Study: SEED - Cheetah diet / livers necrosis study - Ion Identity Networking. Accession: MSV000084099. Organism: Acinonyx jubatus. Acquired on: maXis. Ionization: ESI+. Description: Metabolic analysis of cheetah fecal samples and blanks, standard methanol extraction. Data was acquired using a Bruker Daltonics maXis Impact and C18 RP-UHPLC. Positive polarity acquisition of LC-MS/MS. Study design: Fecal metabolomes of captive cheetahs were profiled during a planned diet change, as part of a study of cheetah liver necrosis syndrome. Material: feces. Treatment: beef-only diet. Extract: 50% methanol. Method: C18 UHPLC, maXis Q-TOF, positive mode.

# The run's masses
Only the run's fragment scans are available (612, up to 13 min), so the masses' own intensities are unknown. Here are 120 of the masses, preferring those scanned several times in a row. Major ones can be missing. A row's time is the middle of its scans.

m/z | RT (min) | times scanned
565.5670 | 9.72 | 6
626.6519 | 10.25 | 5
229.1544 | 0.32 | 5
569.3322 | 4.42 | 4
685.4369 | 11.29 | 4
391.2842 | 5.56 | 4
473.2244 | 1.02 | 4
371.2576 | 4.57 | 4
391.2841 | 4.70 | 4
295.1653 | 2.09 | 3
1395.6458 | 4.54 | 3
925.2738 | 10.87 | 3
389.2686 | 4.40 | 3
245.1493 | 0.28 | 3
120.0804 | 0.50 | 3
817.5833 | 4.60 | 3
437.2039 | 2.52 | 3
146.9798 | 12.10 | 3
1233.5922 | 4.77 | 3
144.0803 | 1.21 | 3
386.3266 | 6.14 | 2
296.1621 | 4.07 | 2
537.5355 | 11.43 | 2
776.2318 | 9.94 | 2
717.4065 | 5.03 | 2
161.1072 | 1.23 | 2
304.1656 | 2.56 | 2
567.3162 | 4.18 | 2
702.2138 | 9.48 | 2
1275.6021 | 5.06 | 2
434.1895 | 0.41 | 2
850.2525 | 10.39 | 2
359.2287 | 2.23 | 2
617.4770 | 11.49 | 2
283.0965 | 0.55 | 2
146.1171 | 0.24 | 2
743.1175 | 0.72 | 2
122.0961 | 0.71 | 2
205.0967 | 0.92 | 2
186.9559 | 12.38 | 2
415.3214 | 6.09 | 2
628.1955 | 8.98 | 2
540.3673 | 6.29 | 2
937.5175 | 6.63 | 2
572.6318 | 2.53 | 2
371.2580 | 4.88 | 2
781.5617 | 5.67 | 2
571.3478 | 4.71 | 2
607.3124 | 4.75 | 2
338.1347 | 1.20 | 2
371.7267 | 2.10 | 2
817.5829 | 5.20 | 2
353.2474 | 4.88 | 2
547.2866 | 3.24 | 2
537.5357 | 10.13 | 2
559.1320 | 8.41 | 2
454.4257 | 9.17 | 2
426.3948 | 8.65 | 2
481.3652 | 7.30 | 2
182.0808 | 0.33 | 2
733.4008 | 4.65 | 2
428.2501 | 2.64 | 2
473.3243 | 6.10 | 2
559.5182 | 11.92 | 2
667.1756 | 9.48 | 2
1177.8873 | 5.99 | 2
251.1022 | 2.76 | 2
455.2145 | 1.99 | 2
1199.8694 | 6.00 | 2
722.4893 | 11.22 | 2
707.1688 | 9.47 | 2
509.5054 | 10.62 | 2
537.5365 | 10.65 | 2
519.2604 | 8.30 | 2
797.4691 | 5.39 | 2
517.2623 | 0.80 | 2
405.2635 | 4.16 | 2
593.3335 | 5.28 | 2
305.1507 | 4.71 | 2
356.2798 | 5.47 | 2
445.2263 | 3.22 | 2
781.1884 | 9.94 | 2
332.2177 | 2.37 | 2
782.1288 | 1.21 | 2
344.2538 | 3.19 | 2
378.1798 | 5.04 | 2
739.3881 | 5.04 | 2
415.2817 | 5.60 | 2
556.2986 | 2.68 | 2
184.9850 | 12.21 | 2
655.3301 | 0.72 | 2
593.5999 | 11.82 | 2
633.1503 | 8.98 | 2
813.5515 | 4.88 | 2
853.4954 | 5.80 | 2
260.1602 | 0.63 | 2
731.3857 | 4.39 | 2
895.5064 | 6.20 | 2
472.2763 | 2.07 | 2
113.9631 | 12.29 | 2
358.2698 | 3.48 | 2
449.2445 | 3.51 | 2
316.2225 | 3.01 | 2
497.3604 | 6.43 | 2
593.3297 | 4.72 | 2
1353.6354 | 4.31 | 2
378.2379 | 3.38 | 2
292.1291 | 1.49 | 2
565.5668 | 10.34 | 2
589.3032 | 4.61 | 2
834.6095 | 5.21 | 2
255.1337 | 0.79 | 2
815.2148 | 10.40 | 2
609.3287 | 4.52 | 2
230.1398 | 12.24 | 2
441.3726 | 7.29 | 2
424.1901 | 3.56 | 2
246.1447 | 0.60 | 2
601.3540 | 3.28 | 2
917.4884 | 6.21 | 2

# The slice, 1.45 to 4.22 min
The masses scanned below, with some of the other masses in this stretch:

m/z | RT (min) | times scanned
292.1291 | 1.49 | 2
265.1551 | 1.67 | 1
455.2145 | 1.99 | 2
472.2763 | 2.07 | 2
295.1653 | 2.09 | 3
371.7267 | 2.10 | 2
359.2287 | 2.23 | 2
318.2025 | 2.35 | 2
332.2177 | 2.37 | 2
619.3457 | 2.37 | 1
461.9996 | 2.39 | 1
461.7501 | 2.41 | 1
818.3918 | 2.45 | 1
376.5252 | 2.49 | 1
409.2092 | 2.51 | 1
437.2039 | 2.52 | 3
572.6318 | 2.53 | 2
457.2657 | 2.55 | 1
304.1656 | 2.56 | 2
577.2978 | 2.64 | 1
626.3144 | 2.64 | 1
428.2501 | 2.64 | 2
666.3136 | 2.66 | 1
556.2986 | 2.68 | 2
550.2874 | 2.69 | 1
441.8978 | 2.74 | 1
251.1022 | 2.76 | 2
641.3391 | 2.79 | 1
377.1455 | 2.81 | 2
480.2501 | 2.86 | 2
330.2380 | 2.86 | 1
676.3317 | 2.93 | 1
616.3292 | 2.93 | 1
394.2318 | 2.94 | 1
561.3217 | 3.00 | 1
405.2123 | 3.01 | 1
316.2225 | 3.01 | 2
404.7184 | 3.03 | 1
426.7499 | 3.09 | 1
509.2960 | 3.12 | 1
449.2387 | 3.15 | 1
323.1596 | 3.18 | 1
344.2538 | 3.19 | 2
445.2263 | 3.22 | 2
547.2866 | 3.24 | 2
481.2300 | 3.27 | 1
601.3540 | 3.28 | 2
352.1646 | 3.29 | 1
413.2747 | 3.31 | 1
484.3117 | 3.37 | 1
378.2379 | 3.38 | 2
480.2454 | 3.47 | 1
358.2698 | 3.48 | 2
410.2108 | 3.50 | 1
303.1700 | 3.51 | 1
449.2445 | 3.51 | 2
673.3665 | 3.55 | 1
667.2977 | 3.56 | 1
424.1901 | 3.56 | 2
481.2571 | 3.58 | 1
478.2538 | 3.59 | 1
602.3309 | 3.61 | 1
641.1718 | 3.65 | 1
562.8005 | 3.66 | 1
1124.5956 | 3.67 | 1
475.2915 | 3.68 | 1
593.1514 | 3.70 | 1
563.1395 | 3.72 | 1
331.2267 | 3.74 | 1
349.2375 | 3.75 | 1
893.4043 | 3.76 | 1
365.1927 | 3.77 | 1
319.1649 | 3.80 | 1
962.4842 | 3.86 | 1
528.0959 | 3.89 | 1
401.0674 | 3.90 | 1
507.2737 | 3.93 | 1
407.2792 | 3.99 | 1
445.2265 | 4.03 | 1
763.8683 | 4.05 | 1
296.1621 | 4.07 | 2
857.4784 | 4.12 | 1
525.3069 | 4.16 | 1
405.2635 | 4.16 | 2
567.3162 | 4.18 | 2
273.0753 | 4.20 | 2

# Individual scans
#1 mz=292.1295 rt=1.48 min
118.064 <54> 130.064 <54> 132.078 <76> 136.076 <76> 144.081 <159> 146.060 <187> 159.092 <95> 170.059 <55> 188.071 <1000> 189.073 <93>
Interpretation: Tentatively NC(CO)C(=O)NC(Cc1c[nH]c2ccccc12)C(=O)O or a related isomer (C14H17N3O4, [M+H]+). Confidence 0.52. Class: Carboxylic acids and derivatives.
Chance of each structure for C14H17N3O4 [M+H]+:
- NC(CO)C(=O)NC(Cc1c[nH]c2ccccc12)C(=O)O 40%
- none of these 60%
Assigned peaks:
- 188.071 C11H10NO2+ (C3H8N2O2 lost)
- 170.059 C11H8NO+ (C3H10N2O3 lost)
- 159.092 C10H11N2+ (C4H7NO4 lost)
- 146.060 C9H8NO+ (C5H10N2O3 lost)
- 144.081 C10H10N+ (C4H8N2O4 lost)
- 136.076 C8H10NO+ (C6H8N2O3 lost)
- 118.064 C8H8N+ (C6H10N2O4 lost)

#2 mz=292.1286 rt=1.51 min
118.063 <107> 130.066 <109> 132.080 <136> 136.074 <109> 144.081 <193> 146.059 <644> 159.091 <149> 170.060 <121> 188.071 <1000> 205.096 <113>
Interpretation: The ion is C14H18N3O4+. Confidence 0.99. Class: Carboxylic acids and derivatives.
Assigned peaks:
- 205.096 C11H13N2O2+ (C3H5NO2 lost)
- 188.071 C11H10NO2+ (C3H8N2O2 lost)
- 170.060 C11H8NO+ (C3H10N2O3 lost)
- 159.091 C10H11N2+ (C4H7NO4 lost)
- 146.059 C9H8NO+ (C5H10N2O3 lost)
- 144.081 C10H10N+ (C4H8N2O4 lost)
- 132.080 C9H10N+ (C5H8N2O4 lost)
- 130.066 C9H8N+ (C5H10N2O4 lost)

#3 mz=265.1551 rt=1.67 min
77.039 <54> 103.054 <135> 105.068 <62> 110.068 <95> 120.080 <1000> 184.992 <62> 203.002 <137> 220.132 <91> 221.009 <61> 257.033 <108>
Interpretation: Likely formula C14H20N2O3 ([M+H]+, ion C14H21N2O3+). Confidence 0.94. Class: Carboxylic acids and derivatives.
Chance of each structure for C14H20N2O3 [M+H]+:
- Phenylalanylvaline, CC(C)C(NC(=O)C(N)Cc1ccccc1)C(=O)O 17%
- none of these 83%
Assigned peaks:
- 220.132 C13H18NO2+ (CH3NO lost)
- 120.080 C8H10N+ (C6H11NO3 lost)
- 103.054 C8H7+ (C6H14N2O3 lost)
- 77.039 C6H5+ (C8H16N2O3 lost)

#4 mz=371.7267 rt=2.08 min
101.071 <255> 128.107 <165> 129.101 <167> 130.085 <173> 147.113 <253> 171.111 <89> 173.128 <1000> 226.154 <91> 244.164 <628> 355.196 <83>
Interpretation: Fragments with one fitting formula: 147.113 C6H15N2O2+, 128.107 C7H14NO+, 101.071 C4H9N2O+.

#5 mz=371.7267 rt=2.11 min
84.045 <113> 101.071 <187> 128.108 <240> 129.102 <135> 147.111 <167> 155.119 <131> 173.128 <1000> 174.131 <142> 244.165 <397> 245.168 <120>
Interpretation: Fragments with one fitting formula: 129.102 C6H13N2O+, 101.071 C4H9N2O+.

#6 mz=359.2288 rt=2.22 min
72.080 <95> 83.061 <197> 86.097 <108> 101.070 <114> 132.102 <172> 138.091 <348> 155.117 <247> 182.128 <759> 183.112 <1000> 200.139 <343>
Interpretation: Tentatively Gln-Val-Leu, CC(C)CC(NC(=O)C(NC(=O)C(N)CCC(N)=O)C(C)C)C(=O)O or a related isomer (C16H30N4O5, [M+H]+). Confidence 0.52. Class: Carboxylic acids and derivatives.
Chance of each structure for C16H30N4O5 [M+H]+:
- Gln-Val-Leu, CC(C)CC(NC(=O)C(NC(=O)C(N)CCC(N)=O)C(C)C)C(=O)O 37%
- Gln-Val-Ile, CCC(C)C(NC(=O)C(NC(=O)C(N)CCC(N)=O)C(C)C)C(=O)O 11%
- none of these 52%
Assigned peaks:
- 200.139 C9H18N3O2+ (C7H13NO3 lost)
- 183.112 C9H15N2O2+ (C7H16N2O3 lost)
- 182.128 C9H16N3O+ (C7H15NO4 lost)
- 155.117 C8H15N2O+
- 138.091 C8H12NO+
- 132.102 C6H14NO2+
- 101.070 C4H9N2O+
- 86.097 C5H12N+
- 83.061 C4H7N2+
- 72.080 C4H10N+

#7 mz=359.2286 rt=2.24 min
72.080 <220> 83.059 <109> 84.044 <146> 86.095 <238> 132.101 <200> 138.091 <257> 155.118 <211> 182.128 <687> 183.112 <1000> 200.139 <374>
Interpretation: Tentatively Gln-Val-Leu, CC(C)CC(NC(=O)C(NC(=O)C(N)CCC(N)=O)C(C)C)C(=O)O or a related isomer (C16H30N4O5, [M+H]+). Confidence 0.52. Class: Carboxylic acids and derivatives.
Chance of each structure for C16H30N4O5 [M+H]+:
- Gln-Val-Leu, CC(C)CC(NC(=O)C(NC(=O)C(N)CCC(N)=O)C(C)C)C(=O)O 37%
- Gln-Val-Ile, CCC(C)C(NC(=O)C(NC(=O)C(N)CCC(N)=O)C(C)C)C(=O)O 11%
- none of these 52%
Assigned peaks:
- 200.139 C9H18N3O2+ (C7H13NO3 lost)
- 183.112 C9H15N2O2+ (C7H16N2O3 lost)
- 182.128 C9H16N3O+ (C7H15NO4 lost)
- 155.118 C8H15N2O+
- 138.091 C8H12NO+
- 132.101 C6H14NO2+
- 84.044 C4H6NO+

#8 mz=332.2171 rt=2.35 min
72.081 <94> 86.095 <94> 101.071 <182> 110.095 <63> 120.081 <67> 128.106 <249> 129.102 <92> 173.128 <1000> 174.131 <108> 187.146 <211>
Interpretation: Likely formula C15H29N3O5 ([M+H]+, ion C15H30N3O5+). A better scan would help confirm this. Confidence 0.90.
Chance of each structure for C15H29N3O5 [M+H]+:
- Thr-Val-Leu, CC(C)CC(NC(=O)C(NC(=O)C(N)C(C)O)C(C)C)C(=O)O 16%
- Thr-Val-Ile, CCC(C)C(NC(=O)C(NC(=O)C(N)C(C)O)C(C)C)C(=O)O 12%
- none of these 72%
Assigned peaks:
- 173.128 C8H17N2O2+ (C7H13NO3 lost)
- 129.102 C6H13N2O+
- 120.081 C8H10N+
- 101.071 C4H9N2O+
- 86.095 C5H12N+
- 72.081 C4H10N+

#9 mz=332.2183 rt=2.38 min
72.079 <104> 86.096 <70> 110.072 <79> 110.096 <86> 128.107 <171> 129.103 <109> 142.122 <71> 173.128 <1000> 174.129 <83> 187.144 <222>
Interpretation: Likely formula C15H29N3O5 ([M+H]+, ion C15H30N3O5+). Confidence 0.99. Class: Carboxylic acids and derivatives.
Chance of each structure for C15H29N3O5 [M+H]+:
- Thr-Val-Ile, CCC(C)C(NC(=O)C(NC(=O)C(N)C(C)O)C(C)C)C(=O)O 19%
- Thr-Val-Leu, CC(C)CC(NC(=O)C(NC(=O)C(N)C(C)O)C(C)C)C(=O)O 17%
- none of these 64%
Assigned peaks:
- 187.144 C9H19N2O2+ (C6H11NO3 lost)
- 173.128 C8H17N2O2+ (C7H13NO3 lost)
- 142.122 C8H16NO+ (C7H14N2O4 lost)
- 129.103 C6H13N2O+
- 128.107 C7H14NO+
- 110.096 C7H12N+
- 86.096 C5H12N+

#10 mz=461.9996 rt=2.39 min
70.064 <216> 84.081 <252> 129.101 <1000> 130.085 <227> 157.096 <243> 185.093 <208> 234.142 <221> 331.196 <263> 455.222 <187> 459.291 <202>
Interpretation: Fragments with one fitting formula: 84.081 C5H10N+, 70.064 C4H8N+. Often a marker: 84.081 (lysine or pipecolate immonium), 70.064 (proline immonium); isomers are possible.

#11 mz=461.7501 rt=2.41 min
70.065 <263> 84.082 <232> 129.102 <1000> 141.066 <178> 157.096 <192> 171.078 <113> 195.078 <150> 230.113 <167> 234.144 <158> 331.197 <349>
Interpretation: Fragments with one fitting formula: 141.066 C6H9N2O2+, 129.102 C6H13N2O+, 70.065 C4H8N+. Often a marker: 70.065 (proline immonium); isomers are possible.

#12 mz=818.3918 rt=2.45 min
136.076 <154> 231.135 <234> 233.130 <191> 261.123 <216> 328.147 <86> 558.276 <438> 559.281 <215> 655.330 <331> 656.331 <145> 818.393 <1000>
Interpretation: Ion formula probably C38H56N7O13+. Confidence 0.64.
Assigned peaks:
- 818.393 C38H56N7O13+ (precursor)
- 558.276 C24H40N5O10+
- 261.123 C14H17N2O3+
- 231.135 C11H15N6+
- 136.076 C8H10NO+

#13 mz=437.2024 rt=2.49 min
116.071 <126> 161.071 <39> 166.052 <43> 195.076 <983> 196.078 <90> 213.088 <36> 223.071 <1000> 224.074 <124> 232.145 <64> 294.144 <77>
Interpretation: Ion formula probably C20H29N4O7+. Confidence 0.58.
Assigned peaks:
- 294.144 C14H20N3O4+ (C6H9NO3 lost)
- 223.071 C10H11N2O4+
- 195.076 C9H11N2O3+
- 116.071 C5H10NO2+

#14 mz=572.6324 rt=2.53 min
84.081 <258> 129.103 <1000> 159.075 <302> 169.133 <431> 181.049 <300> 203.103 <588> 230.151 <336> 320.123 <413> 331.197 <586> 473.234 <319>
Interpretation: Fragments with one fitting formula: 169.133 C9H17N2O+, 159.075 C6H11N2O3+, 84.081 C5H10N+. Often a marker: 84.081 (lysine or pipecolate immonium); isomers are possible.

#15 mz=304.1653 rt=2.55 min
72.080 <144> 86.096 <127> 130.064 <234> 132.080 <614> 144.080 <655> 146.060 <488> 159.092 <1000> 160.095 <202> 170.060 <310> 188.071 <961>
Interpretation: Tentatively Val-trp, CC(C)C(N)C(=O)NC(Cc1c[nH]c2ccccc12)C(=O)O or a related isomer (C16H21N3O3, [M+H]+). Confidence 0.60. Class: Carboxylic acids and derivatives.
Assigned peaks:
- 188.071 C11H10NO2+ (C5H12N2O lost)
- 170.060 C11H8NO+ (C5H14N2O2 lost)
- 159.092 C10H11N2+ (C6H11NO3 lost)
- 146.060 C9H8NO+ (C7H14N2O2 lost)
- 144.080 C10H10N+ (C6H12N2O3 lost)
- 132.080 C9H10N+ (C7H12N2O3 lost)
- 130.064 C9H8N+ (C7H14N2O3 lost)
- 86.096 C5H12N+
- 72.080 C4H10N+

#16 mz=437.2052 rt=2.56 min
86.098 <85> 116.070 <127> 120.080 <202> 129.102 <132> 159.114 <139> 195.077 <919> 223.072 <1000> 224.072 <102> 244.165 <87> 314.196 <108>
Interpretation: Ion formula probably C20H29N4O7+. Confidence 0.58.
Assigned peaks:
- 244.165 C11H22N3O3+ (C9H7NO4 lost)
- 223.072 C10H11N2O4+
- 129.102 C6H13N2O+
- 120.080 C8H10N+
- 116.070 C5H10NO2+

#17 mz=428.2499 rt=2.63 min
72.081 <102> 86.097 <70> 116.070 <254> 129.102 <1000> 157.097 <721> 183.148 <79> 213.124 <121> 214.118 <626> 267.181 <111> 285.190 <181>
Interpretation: Tentatively CC(C)C(NC(=O)CN)C(=O)NCC(=O)NC(C(=O)N1CCCC1C(=O)O)C(C)C or a related isomer (C19H33N5O6, [M+H]+). Confidence 0.60. Class: Polypeptides.
Assigned peaks:
- 285.190 C13H25N4O3+ (C6H9NO3 lost)
- 214.118 C9H16N3O3+
- 213.124 C10H17N2O3+
- 183.148 C10H19N2O+
- 157.097 C7H13N2O2+
- 129.102 C6H13N2O+
- 116.070 C5H10NO2+
- 86.097 C5H12N+
- 72.081 C4H10N+

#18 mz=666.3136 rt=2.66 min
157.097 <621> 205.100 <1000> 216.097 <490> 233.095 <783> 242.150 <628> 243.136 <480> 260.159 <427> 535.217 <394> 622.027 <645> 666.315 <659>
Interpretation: Likely formula C26H47N7O11S ([M+H]+, ion C26H48N7O11S+). Confidence 0.95. Class: Carboxylic acids and derivatives.
Assigned peaks:
- 666.315 C26H48N7O11S+ (precursor)
- 260.159 C11H22N3O4+
- 243.136 C14H17N3O+•
- 216.097 C8H14N3O4+
- 157.097 C7H13N2O2+

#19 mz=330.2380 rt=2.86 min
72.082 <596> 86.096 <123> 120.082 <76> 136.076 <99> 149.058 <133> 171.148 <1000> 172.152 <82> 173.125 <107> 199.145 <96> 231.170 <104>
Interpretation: Likely formula C16H31N3O4 ([M+H]+, ion C16H32N3O4+). A better scan would help confirm this. Confidence 0.83.
Assigned peaks:
- 231.170 C11H23N2O3+ (C5H9NO lost)
- 199.145 C10H19N2O2+ (C6H13NO2 lost)
- 171.148 C9H19N2O+ (C7H13NO3 lost)
- 149.058 C7H7N3O+•
- 136.076 C8H10NO+
- 86.096 C5H12N+
- 72.082 C4H10N+

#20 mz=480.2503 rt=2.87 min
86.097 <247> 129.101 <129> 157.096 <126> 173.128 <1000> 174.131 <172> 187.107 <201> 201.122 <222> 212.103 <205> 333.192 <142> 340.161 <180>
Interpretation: Fragments with one fitting formula: 173.128 C8H17N2O2+, 86.097 C5H12N+. Often a marker: 86.097 (leucine or isoleucine immonium); isomers are possible.

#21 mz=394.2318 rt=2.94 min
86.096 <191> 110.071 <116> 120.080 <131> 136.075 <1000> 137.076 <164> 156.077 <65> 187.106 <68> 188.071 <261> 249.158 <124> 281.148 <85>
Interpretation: Likely formula C20H31N3O5 ([M+H]+, ion C20H32N3O5+). Confidence 0.94.
Chance of each structure for C20H31N3O5 [M+H]+:
- Leu-Tyr-Val, CC(C)CC(N)C(=O)NC(Cc1ccc(O)cc1)C(=O)NC(C(=O)O)C(C)C 6%
- Tyr-Ile-Val, CCC(C)C(NC(=O)C(N)Cc1ccc(O)cc1)C(=O)NC(C(=O)O)C(C)C 4%
- none of these 90%
Assigned peaks:
- 281.148 C14H21N2O4+ (C6H11NO lost)
- 249.158 C14H21N2O2+ (C6H11NO3 lost)
- 156.077 C6H10N3O2+
- 136.075 C8H10NO+
- 120.080 C8H10N+
- 110.071 C5H8N3+
- 86.096 C5H12N+

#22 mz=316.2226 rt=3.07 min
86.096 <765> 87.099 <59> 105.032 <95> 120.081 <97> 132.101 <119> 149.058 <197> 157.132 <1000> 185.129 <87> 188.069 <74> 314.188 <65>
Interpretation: Likely formula C15H29N3O4 ([M+H]+, ion C15H30N3O4+). A better scan would help confirm this. Confidence 0.89.
Chance of each structure for C15H29N3O4 [M+H]+:
- Ala-Leu-Leu, CC(C)CC(NC(=O)C(CC(C)C)NC(=O)C(C)N)C(=O)O 10%
- Ala-Leu-Ile, CCC(C)C(NC(=O)C(CC(C)C)NC(=O)C(C)N)C(=O)O 4%
- Ala-Ile-Ile, CCC(C)C(NC(=O)C(NC(=O)C(C)N)C(C)CC)C(=O)O 3%
- Ala-Ile-Leu, CCC(C)C(NC(=O)C(C)N)C(=O)NC(CC(C)C)C(=O)O 3%
- none of these 80%
Assigned peaks:
- 157.132 C8H17N2O+ (C7H13NO3 lost)
- 149.058 C7H7N3O+•
- 120.081 C8H10N+
- 86.096 C5H12N+

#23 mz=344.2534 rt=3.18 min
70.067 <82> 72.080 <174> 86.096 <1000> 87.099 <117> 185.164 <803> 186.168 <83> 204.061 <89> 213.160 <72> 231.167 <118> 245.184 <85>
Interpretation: Likely formula C17H33N3O4 ([M+H]+, ion C17H34N3O4+). Confidence 0.97. Class: Polypeptides.
Chance of each structure for C17H33N3O4 [M+H]+:
- Val-Ile-Ile, CCC(C)C(NC(=O)C(NC(=O)C(N)C(C)C)C(C)CC)C(=O)O 6%
- Val-Ile-Leu, CCC(C)C(NC(=O)C(N)C(C)C)C(=O)NC(CC(C)C)C(=O)O 4%
- Val-Leu-Ile, CCC(C)C(NC(=O)C(CC(C)C)NC(=O)C(N)C(C)C)C(=O)O 3%
- none of these 87%
Assigned peaks:
- 213.160 C11H21N2O2+ (C6H13NO2 lost)
- 185.164 C10H21N2O+ (C7H13NO3 lost)
- 86.096 C5H12N+
- 72.080 C4H10N+

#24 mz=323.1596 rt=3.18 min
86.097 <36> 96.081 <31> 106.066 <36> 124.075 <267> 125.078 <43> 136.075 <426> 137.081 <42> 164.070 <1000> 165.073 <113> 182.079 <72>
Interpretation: The ion is C16H23N2O5+. Confidence 0.98.
Assigned peaks:
- 164.070 C9H10NO2+ (C7H13NO3 lost)
- 136.075 C8H10NO+ (C8H13NO4 lost)
- 124.075 C7H10NO+ (C9H13NO4 lost)

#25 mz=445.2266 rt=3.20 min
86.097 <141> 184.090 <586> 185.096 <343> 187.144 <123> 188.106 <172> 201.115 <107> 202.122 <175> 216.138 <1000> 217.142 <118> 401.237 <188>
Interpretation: Ranked ion formulas (unconfirmed): C23H33N4O3S+ 0.15. Losses from the precursor: CO2 to 401.237. Fragments with one fitting formula: 86.097 C5H12N+.

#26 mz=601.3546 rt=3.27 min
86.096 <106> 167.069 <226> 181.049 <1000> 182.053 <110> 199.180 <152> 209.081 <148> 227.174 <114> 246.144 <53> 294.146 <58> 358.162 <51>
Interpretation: Likely formula C27H48N6O9 ([M+H]+, ion C27H49N6O9+). A better scan would help confirm this. Confidence 0.89.
Assigned peaks:
- 246.144 C10H20N3O4+
- 199.180 C11H23N2O+
- 181.049 C9H9O4+
- 167.069 C9H11O3+
- 86.096 C5H12N+

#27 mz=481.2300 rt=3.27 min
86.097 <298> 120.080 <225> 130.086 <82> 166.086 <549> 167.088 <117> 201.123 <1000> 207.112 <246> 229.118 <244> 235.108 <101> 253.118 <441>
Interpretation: Likely formula C22H32N4O8 ([M+H]+, ion C22H33N4O8+). Confidence 0.96. Class: Polypeptides.
Chance of each structure for C22H32N4O8 [M+H]+:
- CC(C)CC(NC(=O)C(N)CC(=O)O)C(=O)NC(CO)C(=O)NC(Cc1ccccc1)C(=O)O (in silico) 8%
- CCC(C)C(NC(=O)C(N)CC(=O)O)C(=O)NC(CO)C(=O)NC(Cc1ccccc1)C(=O)O (in silico) 6%
- none of these 86%
Assigned peaks:
- 253.118 C12H17N2O4+
- 235.108 C12H15N2O3+
- 229.118 C10H17N2O4+
- 207.112 C11H15N2O2+
- 201.123 C9H17N2O3+
- 166.086 C9H12NO2+
- 130.086 C6H12NO2+
- 120.080 C8H10N+
- 86.097 C5H12N+

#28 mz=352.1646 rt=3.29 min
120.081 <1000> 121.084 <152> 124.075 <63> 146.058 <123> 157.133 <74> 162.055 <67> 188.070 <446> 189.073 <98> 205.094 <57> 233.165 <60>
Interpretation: Tentative: H-phe-trp-oh (C20H21N3O3, [M+H]+), NC(Cc1ccccc1)C(=O)NC(Cc1c[nH]c2ccccc12)C(=O)O, or a close isomer. Belongs to Carboxylic acids and derivatives.
Assigned peaks:
- 188.070 C11H10NO2+ (C9H12N2O lost)
- 162.055 C9H8NO2+ (C11H14N2O lost)
- 120.081 C8H10N+

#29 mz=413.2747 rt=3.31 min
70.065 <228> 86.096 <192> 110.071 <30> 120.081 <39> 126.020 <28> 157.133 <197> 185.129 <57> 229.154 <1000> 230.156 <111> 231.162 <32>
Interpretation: Likely formula C20H36N4O5 ([M+H]+, ion C20H37N4O5+). Confidence 0.98. Class: Polypeptides.
Assigned peaks:
- 229.154 C11H21N2O3+ (C9H16N2O2 lost)
- 185.129 C9H17N2O2+
- 157.133 C8H17N2O+
- 86.096 C5H12N+
- 70.065 C4H8N+

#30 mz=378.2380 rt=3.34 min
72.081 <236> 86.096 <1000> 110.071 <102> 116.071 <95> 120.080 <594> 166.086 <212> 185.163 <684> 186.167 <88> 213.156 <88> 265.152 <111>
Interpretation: Likely formula C20H31N3O4 ([M+H]+, ion C20H32N3O4+). Confidence 0.97. Class: Polypeptides.
Chance of each structure for C20H31N3O4 [M+H]+:
- Val-Leu-Phe, CC(C)CC(NC(=O)C(N)C(C)C)C(=O)NC(Cc1ccccc1)C(=O)O 19%
- Val-Ile-Phe, CCC(C)C(NC(=O)C(N)C(C)C)C(=O)NC(Cc1ccccc1)C(=O)O 8%
- none of these 73%
Assigned peaks:
- 166.086 C9H12NO2+
- 120.080 C8H10N+
- 116.071 C5H10NO2+
- 110.071 C5H8N3+
- 86.096 C5H12N+
- 72.081 C4H10N+

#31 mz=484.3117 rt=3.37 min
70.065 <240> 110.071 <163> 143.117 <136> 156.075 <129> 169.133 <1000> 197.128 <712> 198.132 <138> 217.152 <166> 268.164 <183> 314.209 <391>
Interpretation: Fragments with one fitting formula: 169.133 C9H17N2O+, 110.071 C5H8N3+, 70.065 C4H8N+. Often a marker: 110.071 (histidine immonium), 70.065 (proline immonium); isomers are possible.

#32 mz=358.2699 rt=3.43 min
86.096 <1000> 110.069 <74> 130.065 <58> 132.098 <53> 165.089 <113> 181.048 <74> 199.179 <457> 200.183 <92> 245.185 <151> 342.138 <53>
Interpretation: Likely formula C18H35N3O4 ([M+H]+, ion C18H36N3O4+). Confidence 0.95.
Chance of each structure for C18H35N3O4 [M+H]+:
- Leu-leu-leu, CC(C)CC(N)C(=O)NC(CC(C)C)C(=O)NC(CC(C)C)C(=O)O 15%
- Ile-Ile-Ile, CCC(C)C(N)C(=O)NC(C(=O)NC(C(=O)O)C(C)CC)C(C)CC 4%
- none of these 81%
Assigned peaks:
- 245.185 C12H25N2O3+ (C6H11NO lost)
- 199.179 C11H23N2O+ (C7H13NO3 lost)
- 165.089 C8H11N3O+•
- 130.065 C9H8N+
- 86.096 C5H12N+

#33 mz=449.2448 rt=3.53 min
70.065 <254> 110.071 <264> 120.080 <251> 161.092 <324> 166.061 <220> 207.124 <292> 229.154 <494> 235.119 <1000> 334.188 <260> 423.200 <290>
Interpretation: Reads as magnesium adduct ion (MgC17H37N4O8+). Confidence 0.81.

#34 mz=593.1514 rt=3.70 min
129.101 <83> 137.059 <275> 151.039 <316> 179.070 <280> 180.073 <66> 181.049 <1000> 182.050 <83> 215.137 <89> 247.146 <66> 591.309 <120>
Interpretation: Ion formula probably C27H29O15+. Confidence 0.53.
Assigned peaks:
- 247.146 C19H19+
- 181.049 C9H9O4+
- 179.070 C10H11O3+
- 151.039 C8H7O3+
- 137.059 C8H9O2+

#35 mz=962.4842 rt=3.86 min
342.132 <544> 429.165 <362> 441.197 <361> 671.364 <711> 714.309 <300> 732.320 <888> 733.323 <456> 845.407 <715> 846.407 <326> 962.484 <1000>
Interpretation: No annotation.

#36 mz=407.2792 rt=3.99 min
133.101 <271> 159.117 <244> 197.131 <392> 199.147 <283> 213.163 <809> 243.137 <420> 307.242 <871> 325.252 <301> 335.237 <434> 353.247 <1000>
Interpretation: Likely 3-alpha-7-beta-12-keto, CC(CCC(=O)O)C1CCC2C3C(O)CC4CC(O)CCC4(C)C3CC(=O)C12C (C24H38O5, [M+H]+). Confidence 0.78. Class: Steroids and steroid derivatives.
Chance of each structure for C24H38O5 [M+H]+:
- 3-alpha-7-beta-12-keto, CC(CCC(=O)O)C1CCC2C3C(O)CC4CC(O)CCC4(C)C3CC(=O)C12C 78%
- CC(CCC(=O)O)C1CC(=O)C2C3CCC4CC(O)CCC4(C)C3CC(O)C12C 3%
- none of these 19%
Assigned peaks:
- 353.247 C24H33O2+ (3 H2O lost)
- 335.237 C24H31O+
- 325.252 C23H33O+
- 307.242 C23H31+
- 213.163 C16H21+ (C8H18O5 lost)
- 199.147 C15H19+
- 197.131 C15H17+
- 159.117 C12H15+
- 133.101 C10H13+

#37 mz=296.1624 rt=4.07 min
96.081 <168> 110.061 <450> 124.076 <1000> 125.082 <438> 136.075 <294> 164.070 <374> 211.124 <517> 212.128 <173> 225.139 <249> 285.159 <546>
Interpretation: Fragments with one fitting formula: 124.076 C7H10NO+, 110.061 C6H8NO+, 96.081 C6H10N+.

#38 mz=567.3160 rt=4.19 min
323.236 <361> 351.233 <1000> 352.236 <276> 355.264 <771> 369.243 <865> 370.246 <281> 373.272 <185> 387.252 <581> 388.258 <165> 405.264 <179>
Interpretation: Likely formula C30H46O10 ([M+H]+, ion C30H47O10+). Confidence 0.77. Class: Steroids and steroid derivatives.
Assigned peaks:
- 405.264 C24H37O5+ (C6H10O5 lost)
- 387.252 C24H35O4+ (C6H12O6 lost)
- 373.272 C24H37O3+ (C6H10O7 lost)
- 369.243 C24H33O3+ (C6H14O7 lost)
- 355.264 C24H35O2+
- 323.236 C23H31O+

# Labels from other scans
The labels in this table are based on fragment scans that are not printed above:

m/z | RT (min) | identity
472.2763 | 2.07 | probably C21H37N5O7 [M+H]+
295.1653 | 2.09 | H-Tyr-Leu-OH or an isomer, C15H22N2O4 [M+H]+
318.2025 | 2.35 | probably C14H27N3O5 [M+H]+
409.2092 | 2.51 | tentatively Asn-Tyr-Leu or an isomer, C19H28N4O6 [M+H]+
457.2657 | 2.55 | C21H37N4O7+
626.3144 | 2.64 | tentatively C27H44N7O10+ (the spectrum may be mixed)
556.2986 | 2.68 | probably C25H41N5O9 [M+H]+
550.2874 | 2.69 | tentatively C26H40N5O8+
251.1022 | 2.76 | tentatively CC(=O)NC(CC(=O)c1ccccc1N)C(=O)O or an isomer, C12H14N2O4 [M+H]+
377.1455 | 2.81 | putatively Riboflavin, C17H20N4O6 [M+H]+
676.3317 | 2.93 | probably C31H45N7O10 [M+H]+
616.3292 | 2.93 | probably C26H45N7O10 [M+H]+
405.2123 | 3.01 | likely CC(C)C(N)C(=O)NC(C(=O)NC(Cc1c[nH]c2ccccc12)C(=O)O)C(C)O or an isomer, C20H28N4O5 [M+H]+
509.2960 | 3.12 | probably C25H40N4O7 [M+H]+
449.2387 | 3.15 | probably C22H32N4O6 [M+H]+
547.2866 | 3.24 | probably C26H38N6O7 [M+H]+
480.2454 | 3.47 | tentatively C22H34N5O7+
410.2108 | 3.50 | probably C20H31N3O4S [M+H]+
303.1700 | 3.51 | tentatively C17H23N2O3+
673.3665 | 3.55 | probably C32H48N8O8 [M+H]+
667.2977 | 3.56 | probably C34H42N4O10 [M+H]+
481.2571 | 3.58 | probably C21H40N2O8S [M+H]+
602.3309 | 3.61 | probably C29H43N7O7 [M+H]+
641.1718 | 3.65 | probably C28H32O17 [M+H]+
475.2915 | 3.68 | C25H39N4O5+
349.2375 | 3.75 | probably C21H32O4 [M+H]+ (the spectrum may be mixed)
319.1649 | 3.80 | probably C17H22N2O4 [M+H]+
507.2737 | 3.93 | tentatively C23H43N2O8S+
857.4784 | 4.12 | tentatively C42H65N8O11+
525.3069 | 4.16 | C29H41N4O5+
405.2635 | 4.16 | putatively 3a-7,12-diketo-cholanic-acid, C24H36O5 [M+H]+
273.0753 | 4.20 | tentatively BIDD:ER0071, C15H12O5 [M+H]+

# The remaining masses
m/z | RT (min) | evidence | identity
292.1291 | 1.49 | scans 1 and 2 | tentatively NC(CO)C(=O)NC(Cc1c[nH]c2ccccc12)C(=O)O or an isomer, C14H17N3O4 [M+H]+
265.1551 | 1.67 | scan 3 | probably C14H20N2O3 [M+H]+
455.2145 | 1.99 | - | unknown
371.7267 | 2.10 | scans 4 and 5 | unknown
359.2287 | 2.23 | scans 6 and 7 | tentatively Gln-Val-Leu or an isomer, C16H30N4O5 [M+H]+
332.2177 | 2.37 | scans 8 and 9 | probably C15H29N3O5 [M+H]+
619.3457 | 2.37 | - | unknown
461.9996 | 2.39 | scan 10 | unknown
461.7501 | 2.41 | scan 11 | unknown
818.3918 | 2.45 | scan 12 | tentatively C38H56N7O13+
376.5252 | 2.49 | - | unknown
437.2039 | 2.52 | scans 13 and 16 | tentatively C20H29N4O7+
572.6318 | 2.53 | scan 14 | unknown
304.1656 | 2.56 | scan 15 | tentatively Val-trp or an isomer, C16H21N3O3 [M+H]+
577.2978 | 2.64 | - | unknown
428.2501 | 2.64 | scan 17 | tentatively CC(C)C(NC(=O)CN)C(=O)NCC(=O)NC(C(=O)N1CCCC1C(=O)O)C(C)C or an isomer, C19H33N5O6 [M+H]+
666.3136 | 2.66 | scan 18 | probably C26H47N7O11S [M+H]+
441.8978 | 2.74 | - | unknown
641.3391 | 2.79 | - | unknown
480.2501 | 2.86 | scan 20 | unknown
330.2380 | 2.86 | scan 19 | probably C16H31N3O4 [M+H]+
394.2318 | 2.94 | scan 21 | probably C20H31N3O5 [M+H]+
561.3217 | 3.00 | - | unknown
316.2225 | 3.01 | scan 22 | probably C15H29N3O4 [M+H]+
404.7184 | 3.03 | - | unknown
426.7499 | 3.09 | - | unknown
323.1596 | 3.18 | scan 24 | C16H23N2O5+
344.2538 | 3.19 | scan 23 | probably C17H33N3O4 [M+H]+
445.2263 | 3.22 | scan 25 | unknown
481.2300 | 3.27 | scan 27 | probably C22H32N4O8 [M+H]+
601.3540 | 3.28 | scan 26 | probably C27H48N6O9 [M+H]+
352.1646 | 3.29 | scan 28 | tentatively H-phe-trp-oh or an isomer, C20H21N3O3 [M+H]+
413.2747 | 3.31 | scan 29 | probably C20H36N4O5 [M+H]+
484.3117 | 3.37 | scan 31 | unknown
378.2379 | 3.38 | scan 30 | probably C20H31N3O4 [M+H]+
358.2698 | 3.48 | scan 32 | probably C18H35N3O4 [M+H]+
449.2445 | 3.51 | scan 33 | probably a magnesium adduct ion
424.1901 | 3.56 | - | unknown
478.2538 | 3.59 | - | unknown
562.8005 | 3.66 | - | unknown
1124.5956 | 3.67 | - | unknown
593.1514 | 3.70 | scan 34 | tentatively C27H29O15+
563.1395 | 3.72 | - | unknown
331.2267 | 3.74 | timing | probably [M+H-H2O]+ of the molecule that gives 349.2375 (C21H32O4)
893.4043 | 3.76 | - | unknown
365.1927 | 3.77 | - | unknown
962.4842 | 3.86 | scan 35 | unknown
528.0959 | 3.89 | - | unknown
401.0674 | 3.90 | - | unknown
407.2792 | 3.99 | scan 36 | likely 3-alpha-7-beta-12-keto, C24H38O5 [M+H]+
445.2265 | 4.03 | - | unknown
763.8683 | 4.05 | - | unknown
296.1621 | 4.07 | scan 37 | unknown
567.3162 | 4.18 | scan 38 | probably C30H46O10 [M+H]+

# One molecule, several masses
- At 3.75 min, 2 masses probably come from one molecule, C21H32O4: 349.2375 [M+H]+ and 331.2267 [M+H-H2O]+.